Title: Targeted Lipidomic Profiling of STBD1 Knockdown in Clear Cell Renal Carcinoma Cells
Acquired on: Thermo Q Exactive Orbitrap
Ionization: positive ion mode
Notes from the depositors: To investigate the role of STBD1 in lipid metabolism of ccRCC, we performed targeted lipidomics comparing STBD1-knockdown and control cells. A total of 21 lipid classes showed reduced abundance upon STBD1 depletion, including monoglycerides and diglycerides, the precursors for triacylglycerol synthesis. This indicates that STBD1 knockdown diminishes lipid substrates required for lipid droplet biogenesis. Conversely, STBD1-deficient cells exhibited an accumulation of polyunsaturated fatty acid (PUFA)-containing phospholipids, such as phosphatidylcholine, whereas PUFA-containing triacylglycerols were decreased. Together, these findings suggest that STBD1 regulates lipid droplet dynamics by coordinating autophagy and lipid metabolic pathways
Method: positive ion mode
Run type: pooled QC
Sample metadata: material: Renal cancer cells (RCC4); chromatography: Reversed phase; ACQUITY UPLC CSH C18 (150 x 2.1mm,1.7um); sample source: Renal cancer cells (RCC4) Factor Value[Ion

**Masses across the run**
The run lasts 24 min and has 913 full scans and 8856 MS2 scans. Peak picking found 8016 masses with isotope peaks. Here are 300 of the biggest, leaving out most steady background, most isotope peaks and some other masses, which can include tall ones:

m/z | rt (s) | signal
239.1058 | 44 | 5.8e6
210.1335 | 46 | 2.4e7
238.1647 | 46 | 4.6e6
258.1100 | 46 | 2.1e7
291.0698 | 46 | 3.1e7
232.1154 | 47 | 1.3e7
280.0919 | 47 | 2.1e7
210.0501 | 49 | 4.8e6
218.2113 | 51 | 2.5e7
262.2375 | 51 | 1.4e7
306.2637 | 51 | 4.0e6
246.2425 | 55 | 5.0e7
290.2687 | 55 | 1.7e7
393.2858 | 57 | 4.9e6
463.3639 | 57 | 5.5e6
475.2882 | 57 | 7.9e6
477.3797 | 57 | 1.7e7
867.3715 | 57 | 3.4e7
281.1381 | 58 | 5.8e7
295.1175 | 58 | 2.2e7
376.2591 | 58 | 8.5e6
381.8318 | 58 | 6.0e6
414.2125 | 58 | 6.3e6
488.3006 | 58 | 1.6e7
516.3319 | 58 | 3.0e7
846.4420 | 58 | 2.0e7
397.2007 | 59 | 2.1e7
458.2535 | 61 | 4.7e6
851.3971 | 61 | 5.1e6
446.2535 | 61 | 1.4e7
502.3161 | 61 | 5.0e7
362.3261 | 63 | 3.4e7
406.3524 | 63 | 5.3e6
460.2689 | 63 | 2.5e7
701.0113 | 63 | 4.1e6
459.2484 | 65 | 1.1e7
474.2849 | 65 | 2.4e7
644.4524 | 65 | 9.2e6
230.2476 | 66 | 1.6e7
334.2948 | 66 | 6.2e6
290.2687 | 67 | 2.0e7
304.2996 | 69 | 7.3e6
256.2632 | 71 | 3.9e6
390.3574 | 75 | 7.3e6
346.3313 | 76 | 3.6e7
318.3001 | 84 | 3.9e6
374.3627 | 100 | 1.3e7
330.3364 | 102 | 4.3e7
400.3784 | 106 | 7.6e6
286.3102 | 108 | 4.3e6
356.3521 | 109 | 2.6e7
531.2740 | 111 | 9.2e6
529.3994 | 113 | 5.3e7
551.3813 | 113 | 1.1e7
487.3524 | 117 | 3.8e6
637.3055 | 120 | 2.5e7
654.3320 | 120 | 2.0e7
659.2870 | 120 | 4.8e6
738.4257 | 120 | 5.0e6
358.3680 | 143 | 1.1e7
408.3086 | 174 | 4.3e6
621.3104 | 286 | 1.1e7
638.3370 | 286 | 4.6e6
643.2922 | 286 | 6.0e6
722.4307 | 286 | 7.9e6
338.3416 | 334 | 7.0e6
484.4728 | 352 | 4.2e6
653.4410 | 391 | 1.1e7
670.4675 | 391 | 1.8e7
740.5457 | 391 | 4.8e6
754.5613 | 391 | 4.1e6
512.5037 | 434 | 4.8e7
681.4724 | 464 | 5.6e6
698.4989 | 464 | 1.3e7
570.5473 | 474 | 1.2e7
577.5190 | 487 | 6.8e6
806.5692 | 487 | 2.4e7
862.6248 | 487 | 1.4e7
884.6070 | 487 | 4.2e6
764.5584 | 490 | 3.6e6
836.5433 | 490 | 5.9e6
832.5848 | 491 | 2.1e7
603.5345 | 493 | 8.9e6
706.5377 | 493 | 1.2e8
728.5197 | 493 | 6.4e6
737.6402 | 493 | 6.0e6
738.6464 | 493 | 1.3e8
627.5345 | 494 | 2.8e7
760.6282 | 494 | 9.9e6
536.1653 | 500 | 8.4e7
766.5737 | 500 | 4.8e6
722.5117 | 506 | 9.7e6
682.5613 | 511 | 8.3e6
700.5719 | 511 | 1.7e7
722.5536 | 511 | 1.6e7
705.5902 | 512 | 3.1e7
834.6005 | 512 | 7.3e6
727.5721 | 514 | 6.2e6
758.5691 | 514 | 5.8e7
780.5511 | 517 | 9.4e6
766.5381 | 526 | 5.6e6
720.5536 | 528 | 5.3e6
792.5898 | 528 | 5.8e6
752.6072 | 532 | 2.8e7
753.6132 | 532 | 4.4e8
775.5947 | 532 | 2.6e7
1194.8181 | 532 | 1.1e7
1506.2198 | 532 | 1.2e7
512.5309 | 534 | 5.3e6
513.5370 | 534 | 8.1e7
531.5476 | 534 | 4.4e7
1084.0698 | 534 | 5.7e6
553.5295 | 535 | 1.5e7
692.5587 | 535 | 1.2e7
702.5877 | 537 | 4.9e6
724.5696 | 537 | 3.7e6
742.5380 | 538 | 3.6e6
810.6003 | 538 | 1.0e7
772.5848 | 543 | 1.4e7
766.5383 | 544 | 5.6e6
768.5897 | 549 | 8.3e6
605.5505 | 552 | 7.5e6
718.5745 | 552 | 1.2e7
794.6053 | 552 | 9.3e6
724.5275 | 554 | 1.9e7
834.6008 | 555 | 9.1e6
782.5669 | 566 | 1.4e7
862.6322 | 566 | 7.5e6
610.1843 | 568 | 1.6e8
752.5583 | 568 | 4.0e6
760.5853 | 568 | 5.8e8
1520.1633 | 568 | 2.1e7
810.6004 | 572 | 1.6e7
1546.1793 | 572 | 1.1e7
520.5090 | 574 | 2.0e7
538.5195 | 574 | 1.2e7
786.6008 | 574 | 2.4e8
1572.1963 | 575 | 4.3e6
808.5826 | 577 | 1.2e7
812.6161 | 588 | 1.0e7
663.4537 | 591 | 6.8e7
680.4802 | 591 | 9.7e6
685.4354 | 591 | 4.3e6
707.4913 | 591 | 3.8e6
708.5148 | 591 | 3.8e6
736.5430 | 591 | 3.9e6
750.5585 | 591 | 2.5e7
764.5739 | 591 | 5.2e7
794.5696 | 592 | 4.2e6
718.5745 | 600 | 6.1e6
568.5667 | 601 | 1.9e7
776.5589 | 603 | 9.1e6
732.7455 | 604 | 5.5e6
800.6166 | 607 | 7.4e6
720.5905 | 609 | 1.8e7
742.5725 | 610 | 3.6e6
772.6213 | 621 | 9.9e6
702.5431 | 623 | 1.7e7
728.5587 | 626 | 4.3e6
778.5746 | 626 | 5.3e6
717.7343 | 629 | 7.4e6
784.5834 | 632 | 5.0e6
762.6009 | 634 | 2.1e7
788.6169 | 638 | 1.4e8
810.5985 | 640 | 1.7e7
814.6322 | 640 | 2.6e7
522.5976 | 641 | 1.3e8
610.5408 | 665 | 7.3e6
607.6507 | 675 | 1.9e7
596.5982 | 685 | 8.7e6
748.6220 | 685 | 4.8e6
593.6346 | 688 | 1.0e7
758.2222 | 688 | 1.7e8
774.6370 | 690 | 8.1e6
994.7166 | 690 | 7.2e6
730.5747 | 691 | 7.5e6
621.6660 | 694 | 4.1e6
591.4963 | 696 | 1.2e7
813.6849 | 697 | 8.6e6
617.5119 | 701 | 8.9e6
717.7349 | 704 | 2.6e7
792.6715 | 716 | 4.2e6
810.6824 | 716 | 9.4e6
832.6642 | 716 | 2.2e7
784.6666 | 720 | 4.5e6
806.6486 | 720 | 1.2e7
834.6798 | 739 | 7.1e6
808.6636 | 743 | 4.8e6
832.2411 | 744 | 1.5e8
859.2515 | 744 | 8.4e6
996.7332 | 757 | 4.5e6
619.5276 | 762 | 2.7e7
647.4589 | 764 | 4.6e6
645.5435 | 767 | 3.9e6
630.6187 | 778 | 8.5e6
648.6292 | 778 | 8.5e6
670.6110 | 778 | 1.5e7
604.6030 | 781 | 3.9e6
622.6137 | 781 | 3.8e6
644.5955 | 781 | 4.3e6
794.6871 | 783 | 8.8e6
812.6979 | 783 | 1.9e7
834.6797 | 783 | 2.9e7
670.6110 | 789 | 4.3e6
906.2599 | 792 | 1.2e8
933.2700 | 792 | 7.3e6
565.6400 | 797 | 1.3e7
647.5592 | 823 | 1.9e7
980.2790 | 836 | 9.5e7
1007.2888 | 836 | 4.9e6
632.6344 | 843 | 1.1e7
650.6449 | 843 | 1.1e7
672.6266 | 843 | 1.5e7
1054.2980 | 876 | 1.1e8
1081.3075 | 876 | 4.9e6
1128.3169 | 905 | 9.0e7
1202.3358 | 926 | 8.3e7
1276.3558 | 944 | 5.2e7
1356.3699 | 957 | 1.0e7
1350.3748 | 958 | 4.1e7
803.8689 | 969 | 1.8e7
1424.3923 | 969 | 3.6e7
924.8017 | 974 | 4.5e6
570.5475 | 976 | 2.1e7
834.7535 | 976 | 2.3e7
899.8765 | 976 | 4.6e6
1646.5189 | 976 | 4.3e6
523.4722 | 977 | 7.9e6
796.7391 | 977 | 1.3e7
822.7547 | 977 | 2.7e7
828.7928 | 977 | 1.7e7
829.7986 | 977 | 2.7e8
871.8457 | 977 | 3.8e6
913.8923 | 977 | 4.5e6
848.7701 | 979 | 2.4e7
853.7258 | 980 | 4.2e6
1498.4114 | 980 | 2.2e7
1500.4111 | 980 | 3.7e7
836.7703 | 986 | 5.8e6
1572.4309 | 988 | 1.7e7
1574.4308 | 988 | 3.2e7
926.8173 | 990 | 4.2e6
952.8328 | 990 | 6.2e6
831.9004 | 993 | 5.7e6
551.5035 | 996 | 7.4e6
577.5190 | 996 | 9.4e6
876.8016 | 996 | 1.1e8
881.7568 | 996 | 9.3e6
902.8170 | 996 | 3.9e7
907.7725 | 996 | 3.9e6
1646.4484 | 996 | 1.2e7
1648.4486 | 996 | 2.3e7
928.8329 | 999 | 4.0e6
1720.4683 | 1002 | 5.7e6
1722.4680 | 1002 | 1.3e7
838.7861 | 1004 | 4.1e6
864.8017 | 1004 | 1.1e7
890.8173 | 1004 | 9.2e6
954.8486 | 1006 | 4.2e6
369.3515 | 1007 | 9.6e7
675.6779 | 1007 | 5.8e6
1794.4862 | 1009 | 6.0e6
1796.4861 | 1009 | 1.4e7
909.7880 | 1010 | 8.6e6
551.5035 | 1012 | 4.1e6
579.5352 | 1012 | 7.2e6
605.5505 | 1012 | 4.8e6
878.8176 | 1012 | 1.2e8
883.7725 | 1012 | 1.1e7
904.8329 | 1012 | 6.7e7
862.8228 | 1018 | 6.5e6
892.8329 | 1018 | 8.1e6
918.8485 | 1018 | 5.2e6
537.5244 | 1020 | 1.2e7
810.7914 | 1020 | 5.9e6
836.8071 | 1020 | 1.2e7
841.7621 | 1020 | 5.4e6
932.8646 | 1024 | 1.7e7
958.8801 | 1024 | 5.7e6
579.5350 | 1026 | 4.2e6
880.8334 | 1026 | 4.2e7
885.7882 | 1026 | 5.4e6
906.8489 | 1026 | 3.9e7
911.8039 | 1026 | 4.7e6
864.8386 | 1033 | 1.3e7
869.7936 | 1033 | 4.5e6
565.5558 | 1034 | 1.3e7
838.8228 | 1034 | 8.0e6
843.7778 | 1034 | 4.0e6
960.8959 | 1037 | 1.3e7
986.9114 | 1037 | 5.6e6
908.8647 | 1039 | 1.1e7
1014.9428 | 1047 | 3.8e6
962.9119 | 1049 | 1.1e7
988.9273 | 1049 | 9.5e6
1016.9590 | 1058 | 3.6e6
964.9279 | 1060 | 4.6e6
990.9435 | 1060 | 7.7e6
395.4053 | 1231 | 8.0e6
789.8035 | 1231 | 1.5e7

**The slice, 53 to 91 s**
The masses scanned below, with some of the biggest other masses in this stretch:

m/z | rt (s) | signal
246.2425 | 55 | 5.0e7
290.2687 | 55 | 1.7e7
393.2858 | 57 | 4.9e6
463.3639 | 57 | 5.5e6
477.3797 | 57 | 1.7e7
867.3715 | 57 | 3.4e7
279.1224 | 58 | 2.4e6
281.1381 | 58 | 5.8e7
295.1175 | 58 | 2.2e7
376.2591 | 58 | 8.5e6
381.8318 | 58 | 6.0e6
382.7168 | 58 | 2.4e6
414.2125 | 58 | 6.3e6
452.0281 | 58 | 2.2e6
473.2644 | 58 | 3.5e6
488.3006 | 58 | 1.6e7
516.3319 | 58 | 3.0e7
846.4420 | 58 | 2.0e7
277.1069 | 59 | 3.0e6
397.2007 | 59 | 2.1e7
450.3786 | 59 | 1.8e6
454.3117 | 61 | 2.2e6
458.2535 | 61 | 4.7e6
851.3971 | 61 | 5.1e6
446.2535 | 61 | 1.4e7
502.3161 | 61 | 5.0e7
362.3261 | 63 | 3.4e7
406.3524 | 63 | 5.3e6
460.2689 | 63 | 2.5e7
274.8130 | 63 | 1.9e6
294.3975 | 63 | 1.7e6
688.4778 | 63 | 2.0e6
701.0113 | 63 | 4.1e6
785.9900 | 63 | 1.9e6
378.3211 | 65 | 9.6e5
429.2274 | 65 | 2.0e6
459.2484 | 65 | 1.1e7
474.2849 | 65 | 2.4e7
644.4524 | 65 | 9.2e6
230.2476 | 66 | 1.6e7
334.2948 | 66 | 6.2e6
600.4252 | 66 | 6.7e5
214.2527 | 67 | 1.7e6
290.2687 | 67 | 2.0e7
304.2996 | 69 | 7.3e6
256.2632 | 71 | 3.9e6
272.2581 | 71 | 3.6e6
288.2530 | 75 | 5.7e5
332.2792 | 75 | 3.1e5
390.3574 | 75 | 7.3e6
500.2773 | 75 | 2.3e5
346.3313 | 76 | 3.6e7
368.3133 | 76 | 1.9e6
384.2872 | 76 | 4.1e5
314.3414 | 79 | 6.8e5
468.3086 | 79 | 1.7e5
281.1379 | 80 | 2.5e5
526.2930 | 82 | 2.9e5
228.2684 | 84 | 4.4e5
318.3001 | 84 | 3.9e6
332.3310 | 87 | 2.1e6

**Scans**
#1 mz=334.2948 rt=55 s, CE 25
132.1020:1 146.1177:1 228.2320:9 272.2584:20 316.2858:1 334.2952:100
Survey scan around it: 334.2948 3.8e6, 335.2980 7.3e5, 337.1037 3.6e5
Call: The ion is C18H40NO4+.

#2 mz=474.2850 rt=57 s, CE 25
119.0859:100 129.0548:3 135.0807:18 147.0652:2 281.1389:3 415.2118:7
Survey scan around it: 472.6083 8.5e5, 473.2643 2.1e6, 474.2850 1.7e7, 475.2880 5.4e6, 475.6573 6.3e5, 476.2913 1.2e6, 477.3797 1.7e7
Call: The ion is C27H40NO6+.
Peaks: 135.0807: C9H11O+; 119.0859: C9H11+

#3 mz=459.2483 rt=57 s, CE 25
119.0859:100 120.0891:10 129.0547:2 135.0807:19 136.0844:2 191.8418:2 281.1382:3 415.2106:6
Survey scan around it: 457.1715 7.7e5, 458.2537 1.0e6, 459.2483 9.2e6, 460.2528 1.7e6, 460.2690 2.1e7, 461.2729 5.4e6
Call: Low-mass fragments fit 135.0807 C9H11O+, 119.0859 C9H11+. No formula scored well. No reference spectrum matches.

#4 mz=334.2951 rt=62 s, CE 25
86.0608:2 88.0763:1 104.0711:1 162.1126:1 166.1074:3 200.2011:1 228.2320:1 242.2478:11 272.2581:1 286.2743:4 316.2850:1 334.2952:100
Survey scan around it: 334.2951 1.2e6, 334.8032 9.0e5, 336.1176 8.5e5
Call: C18H40NO4+; most likely C18H39NO4 as [M+H]+. No structure assigned.

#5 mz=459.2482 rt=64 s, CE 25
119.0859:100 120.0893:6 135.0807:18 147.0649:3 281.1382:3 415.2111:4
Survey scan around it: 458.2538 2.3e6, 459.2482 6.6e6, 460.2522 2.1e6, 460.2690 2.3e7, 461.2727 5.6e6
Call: Low-mass fragments fit 135.0807 C9H11O+, 119.0859 C9H11+. No formula scored well. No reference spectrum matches.

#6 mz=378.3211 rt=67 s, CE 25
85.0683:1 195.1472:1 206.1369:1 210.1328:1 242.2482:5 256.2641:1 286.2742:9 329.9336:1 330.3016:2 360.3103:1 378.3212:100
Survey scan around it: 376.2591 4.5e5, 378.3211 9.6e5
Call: The ion is C20H44NO5+. A better scan would help confirm this.

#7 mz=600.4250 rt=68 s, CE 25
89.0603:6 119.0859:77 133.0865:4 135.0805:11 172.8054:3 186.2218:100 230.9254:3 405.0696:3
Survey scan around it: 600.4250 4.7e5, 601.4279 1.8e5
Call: Low-mass fragments fit 119.0859 C9H11+, 89.0603 C4H9O2+. No formula scored well. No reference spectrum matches.

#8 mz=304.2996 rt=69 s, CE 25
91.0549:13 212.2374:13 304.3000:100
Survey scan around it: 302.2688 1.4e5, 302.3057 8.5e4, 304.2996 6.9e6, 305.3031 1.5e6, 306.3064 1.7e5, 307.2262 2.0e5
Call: Benzododecinium, CCCCCCCCCCCC[N+](C)(C)Cc1ccccc1 or a close isomer (C21H38N, [M]+). Class: Benzene and substituted derivatives.
Peaks: 304.3000: precursor; 212.2374: C14H30N+ (C7H8 lost); 91.0549: C7H7+

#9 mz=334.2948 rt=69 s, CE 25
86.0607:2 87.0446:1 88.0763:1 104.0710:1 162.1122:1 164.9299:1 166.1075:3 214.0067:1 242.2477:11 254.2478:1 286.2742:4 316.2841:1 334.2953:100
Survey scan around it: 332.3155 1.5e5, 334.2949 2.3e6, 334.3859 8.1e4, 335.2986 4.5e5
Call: C18H40NO4+; most likely C18H39NO4 as [M+H]+. No structure assigned.

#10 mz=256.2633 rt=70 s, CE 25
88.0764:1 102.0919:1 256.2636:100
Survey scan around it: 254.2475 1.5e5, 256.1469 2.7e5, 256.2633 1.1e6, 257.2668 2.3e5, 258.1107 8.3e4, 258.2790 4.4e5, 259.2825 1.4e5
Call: C16H34NO+; most likely C16H33NO as [M+H]+. No structure assigned. Class: Fatty Acyls.
Peaks: 256.2636: precursor; 102.0919: C5H12NO+ (C11H22 lost); 88.0764: C4H10NO+ (C12H24 lost)
Structure candidates for C16H33NO [M+H]+, most likely first: 0.46 Palmitamide, CCCCCCCCCCCCCCCC(N)=O; 0.54 something else

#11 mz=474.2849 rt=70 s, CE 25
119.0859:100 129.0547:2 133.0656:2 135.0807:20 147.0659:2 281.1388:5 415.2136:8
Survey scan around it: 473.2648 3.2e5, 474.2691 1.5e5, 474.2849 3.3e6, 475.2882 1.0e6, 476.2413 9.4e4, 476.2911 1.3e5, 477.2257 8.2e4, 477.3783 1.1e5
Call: The ion is C27H40NO6+.
Peaks: 415.2136: C24H31O6+ (C3H9N lost); 281.1388: C15H21O5+ (C12H19NO lost); 135.0807: C9H11O+; 119.0859: C9H11+

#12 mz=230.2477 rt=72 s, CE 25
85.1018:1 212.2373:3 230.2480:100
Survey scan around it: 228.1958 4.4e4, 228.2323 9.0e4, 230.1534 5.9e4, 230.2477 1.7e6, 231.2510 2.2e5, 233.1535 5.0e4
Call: The ion is C14H32NO+. A better scan would help confirm this.
Peaks: 230.2480: precursor; 212.2373: C14H30N+ (H2O lost); 85.1018: C6H13+ (C8H19NO lost)
Structure candidates for C14H31NO [M+H]+, most likely first: 0.22 14-aminotetradecan-1-ol, NCCCCCCCCCCCCCCO; 0.08 12-(dimethylamino)dodecan-6-ol, CCCCCC(O)CCCCCCN(C)C; 0.70 something else

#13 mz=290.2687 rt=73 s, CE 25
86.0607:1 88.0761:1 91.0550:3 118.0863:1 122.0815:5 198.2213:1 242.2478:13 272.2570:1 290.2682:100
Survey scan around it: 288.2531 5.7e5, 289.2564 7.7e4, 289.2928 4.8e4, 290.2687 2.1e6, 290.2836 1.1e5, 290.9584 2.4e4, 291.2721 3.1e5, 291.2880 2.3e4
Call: Low-mass fragments fit 122.0815 C4H12NO3+, 118.0863 C5H12NO2+, 88.0761 C4H10NO+. No formula scored well. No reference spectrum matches.

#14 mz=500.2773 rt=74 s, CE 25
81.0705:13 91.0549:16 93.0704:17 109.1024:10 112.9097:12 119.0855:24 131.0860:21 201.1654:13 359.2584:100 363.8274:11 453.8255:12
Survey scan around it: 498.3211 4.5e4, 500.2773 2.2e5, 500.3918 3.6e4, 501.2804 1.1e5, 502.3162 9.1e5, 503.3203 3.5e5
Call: Fragments are those of a lysophosphatidylethanolamine. Mass fits LPE 20:5, C25H42NO7P, as [M+H]+.
Peaks: 201.1654: C15H21+; 131.0860: C10H11+; 119.0855: C9H11+; 109.1024: C8H13+; 93.0704: C7H9+; 91.0549: C7H7+; 81.0705: C6H9+

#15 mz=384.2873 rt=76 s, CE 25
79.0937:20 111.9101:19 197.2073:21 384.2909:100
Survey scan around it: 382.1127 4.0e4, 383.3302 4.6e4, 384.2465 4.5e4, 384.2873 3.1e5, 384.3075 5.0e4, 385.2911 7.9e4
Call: The ion is C20H43KNO3+. Another ion of the same compound would help confirm this.

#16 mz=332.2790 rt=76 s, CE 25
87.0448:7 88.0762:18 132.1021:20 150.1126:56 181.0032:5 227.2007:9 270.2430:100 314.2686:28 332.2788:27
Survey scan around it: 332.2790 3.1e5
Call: C18H38NO4+; most likely C18H37NO4 as [M+H]+. No structure assigned. Class: Fatty Acyls.
Peaks: 332.2788: precursor; 270.2430: C16H32NO2+ (C2H6O2 lost); 227.2007: C14H27O2+ (C4H11NO2 lost); 150.1126: C6H16NO3+ (C12H22O lost); 132.1021: C6H14NO2+; 88.0762: C4H10NO+; 87.0448: C4H7O2+
Structure candidates for C18H37NO4 [M+H]+, most likely first: 0.21 CCCCCCCCCCCC(=O)N(CCO)CCOCCO (in silico); 0.79 something else

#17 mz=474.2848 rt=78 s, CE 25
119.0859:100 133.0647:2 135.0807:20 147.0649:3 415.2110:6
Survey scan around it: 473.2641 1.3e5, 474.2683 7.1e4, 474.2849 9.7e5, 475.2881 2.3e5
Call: The ion is C27H40NO6+.
Peaks: 135.0807: C9H11O+; 119.0859: C9H11+

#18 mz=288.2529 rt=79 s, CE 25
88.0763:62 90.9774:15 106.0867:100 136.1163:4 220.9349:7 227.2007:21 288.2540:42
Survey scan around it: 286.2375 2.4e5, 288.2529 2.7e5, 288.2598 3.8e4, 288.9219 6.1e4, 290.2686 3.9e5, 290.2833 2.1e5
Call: Lauryl diethanolamide, CCCCCCCCCCCC(=O)N(CCO)CCO or a close isomer (C16H33NO3, [M+H]+). Class: Fatty Acyls.
Peaks: 288.2540: precursor; 227.2007: C14H27O2+ (C2H7NO lost); 106.0867: C4H12NO2+ (C12H22O lost); 88.0763: C4H10NO+
Structure candidates for C16H33NO3 [M+H]+, most likely first: 0.16 Lauryl diethanolamide, CCCCCCCCCCCC(=O)N(CCO)CCO; 0.84 something else

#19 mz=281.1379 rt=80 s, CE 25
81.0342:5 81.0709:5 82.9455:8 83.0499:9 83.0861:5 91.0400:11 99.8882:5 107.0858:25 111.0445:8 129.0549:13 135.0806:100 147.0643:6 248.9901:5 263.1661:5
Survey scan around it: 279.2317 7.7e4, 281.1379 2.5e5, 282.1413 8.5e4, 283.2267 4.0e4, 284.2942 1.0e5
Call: The ion is C15H21O5+.
Peaks: 135.0806: C9H11O+ (C6H10O4 lost); 129.0549: C6H9O3+ (C9H12O2 lost); 111.0445: C6H7O2+ (C9H14O3 lost); 107.0858: C8H11+ (C7H10O5 lost); 91.0400: C3H7O3+ (C12H14O2 lost); 83.0861: C6H11+ (C9H10O5 lost); 83.0499: C5H7O+ (C10H14O4 lost); 81.0709: C6H9+; 81.0342: C5H5O+
Structure candidates for C15H22O6 [M+H-H2O]+, most likely first: 0.10 Cc1ccc(C2OC(CO)C(O)C(C(O)CO)O2)cc1C; 0.05 Cc1ccc(C2OCC(O)C(C(O)C(O)CO)O2)cc1C; 0.85 something else

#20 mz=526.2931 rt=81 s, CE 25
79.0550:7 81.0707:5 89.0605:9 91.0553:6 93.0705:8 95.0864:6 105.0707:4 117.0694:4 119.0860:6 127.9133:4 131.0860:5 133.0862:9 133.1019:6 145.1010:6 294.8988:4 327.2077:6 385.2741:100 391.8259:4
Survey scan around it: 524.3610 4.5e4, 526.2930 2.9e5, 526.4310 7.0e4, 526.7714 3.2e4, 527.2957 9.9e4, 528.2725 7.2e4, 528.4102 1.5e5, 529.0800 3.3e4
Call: lysophosphatidylethanolamine; LPE 22:6; C27H44NO7P; [M+H]+.
Peaks: 145.1010: C11H13+; 133.1019: C10H13+; 131.0860: C10H11+; 119.0860: C9H11+; 95.0864: C7H11+; 93.0705: C7H9+; 91.0553: C7H7+; 81.0707: C6H9+; 79.0550: C6H7+

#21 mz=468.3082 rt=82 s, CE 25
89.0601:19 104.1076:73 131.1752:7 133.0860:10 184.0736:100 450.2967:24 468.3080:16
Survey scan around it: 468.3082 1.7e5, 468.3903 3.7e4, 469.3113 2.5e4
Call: lysophosphatidylcholine; LPC 14:0; C22H46NO7P; [M+H]+. The spectrum gives chain length, not branching or attachment site.
Peaks: 468.3080: precursor; 184.0736: C5H15NO4P+; 133.0860: C6H13O3+; 104.1076: C5H14NO+; 89.0601: C4H9O2+

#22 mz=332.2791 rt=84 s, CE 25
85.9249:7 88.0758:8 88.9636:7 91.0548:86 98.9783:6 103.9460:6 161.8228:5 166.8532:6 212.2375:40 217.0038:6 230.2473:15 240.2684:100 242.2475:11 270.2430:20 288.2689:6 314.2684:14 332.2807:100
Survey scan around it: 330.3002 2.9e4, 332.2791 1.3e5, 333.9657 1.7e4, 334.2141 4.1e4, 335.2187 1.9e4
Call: Ion formula probably C18H38NO4+. A better scan would help confirm this.
Peaks: 332.2807: precursor; 270.2430: C16H32NO2+ (C2H6O2 lost); 212.2375: C14H30N+ (C4H8O4 lost); 91.0548: C7H7+; 88.0758: C4H10NO+
Structure candidates for C18H37NO4 [M+H]+, most likely first: 0.14 1-dodecyl-2-(hydroxymethyl)piperidine-3,4,5-triol, CCCCCCCCCCCCN1CC(O)C(O)C(O)C1CO; 0.07 carboxymethyl-dodecyl-bis(2-hydroxyethyl)azanium, CCCCCCCCCCCC[N+](CCO)(CCO)CC(=O)[O-]; 0.79 something else

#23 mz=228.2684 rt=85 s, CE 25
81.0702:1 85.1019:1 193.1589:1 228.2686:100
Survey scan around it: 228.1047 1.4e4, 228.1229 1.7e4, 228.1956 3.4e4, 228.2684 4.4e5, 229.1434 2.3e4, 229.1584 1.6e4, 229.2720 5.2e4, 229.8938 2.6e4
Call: The ion is C15H34N+. Class: Organonitrogen compounds.
Peaks: 228.2686: precursor; 85.1019: C6H13+ (C9H21N lost)

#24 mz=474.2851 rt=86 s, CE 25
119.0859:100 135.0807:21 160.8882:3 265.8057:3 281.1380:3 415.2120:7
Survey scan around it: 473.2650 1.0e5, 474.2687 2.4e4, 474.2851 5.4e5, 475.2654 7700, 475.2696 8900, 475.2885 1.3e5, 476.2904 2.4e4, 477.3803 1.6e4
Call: The ion is C27H40NO6+.
Peaks: 135.0807: C9H11O+; 119.0859: C9H11+

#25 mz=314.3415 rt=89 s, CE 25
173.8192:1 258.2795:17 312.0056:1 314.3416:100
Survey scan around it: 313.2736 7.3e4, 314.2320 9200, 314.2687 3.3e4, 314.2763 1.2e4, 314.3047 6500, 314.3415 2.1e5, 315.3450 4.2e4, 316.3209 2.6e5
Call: The ion is C20H44NO+.
Peaks: 314.3416: precursor; 258.2795: C16H36NO+ (C4H8 lost)

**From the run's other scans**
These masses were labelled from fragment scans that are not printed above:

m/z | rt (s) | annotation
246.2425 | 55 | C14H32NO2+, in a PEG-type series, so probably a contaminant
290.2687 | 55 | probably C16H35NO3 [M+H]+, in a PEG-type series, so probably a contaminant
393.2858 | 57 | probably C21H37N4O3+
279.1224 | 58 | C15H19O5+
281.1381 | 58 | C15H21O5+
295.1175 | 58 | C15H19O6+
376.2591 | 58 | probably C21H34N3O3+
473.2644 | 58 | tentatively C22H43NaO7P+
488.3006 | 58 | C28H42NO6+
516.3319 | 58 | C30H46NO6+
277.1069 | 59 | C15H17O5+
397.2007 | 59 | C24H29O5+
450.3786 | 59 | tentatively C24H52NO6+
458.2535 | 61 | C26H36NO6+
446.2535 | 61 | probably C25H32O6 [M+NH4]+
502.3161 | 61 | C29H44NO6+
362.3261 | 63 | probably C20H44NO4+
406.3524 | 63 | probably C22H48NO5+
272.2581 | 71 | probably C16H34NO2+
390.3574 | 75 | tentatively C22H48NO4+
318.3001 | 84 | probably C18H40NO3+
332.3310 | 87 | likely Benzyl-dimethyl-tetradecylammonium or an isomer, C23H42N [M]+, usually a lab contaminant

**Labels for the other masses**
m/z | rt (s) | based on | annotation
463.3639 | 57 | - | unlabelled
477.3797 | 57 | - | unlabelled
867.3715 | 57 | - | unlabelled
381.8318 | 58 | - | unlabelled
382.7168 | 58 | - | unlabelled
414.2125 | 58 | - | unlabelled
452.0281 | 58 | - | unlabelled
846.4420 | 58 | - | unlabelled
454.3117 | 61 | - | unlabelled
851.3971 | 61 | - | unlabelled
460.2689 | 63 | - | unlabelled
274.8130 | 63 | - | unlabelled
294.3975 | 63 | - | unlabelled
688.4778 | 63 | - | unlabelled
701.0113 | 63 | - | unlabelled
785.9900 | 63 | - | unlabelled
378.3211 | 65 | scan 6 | probably C20H44NO5+, in a PEG-type series, so probably a contaminant
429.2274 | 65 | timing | probably [M+H]+ of the molecule that gives 446.2535 (C25H32O6)
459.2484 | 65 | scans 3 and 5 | unlabelled
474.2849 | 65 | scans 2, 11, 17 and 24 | C27H40NO6+
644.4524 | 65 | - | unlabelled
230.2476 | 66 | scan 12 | probably C14H32NO+
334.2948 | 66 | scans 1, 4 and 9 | probably C18H39NO4 [M+H]+, in a PEG-type series, so probably a contaminant
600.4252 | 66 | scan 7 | unlabelled
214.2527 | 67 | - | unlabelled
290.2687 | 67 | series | likely a PEG-type polymer or detergent, one of a series 44.026 Da apart in neutral mass
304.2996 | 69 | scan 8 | Benzododecinium or an isomer, C21H38N [M]+, usually a lab contaminant
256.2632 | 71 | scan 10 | probably C16H33NO [M+H]+
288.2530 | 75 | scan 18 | Lauryl diethanolamide or an isomer, C16H33NO3 [M+H]+, usually a lab contaminant
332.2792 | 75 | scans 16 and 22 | probably C18H37NO4 [M+H]+
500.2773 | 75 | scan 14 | LPE 20:5, C25H42NO7P [M+H]+
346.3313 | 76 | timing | probably [M+H]+ of the molecule that gives 384.2872 (C20H43NO3)
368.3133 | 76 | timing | probably [M+Na]+ of the molecule that gives 384.2872 (C20H43NO3)
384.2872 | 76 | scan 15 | probably C20H43KNO3+, which with 346.3313 and 368.3133 fits [M+K]+ of C20H43NO3
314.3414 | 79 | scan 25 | C20H44NO+
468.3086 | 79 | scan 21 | LPC 14:0, C22H46NO7P [M+H]+
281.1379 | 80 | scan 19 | C15H21O5+
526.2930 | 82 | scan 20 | LPE 22:6, C27H44NO7P [M+H]+
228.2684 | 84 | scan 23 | C15H34N+

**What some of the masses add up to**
- At 61 s, 2 masses probably come from one molecule, C25H32O6: 446.2535 [M+NH4]+ and 429.2274 [M+H]+.
- At 76 s, 3 masses probably come from one molecule, C20H43NO3: 384.2872 [M+K]+, 346.3313 [M+H]+ and 368.3133 [M+Na]+.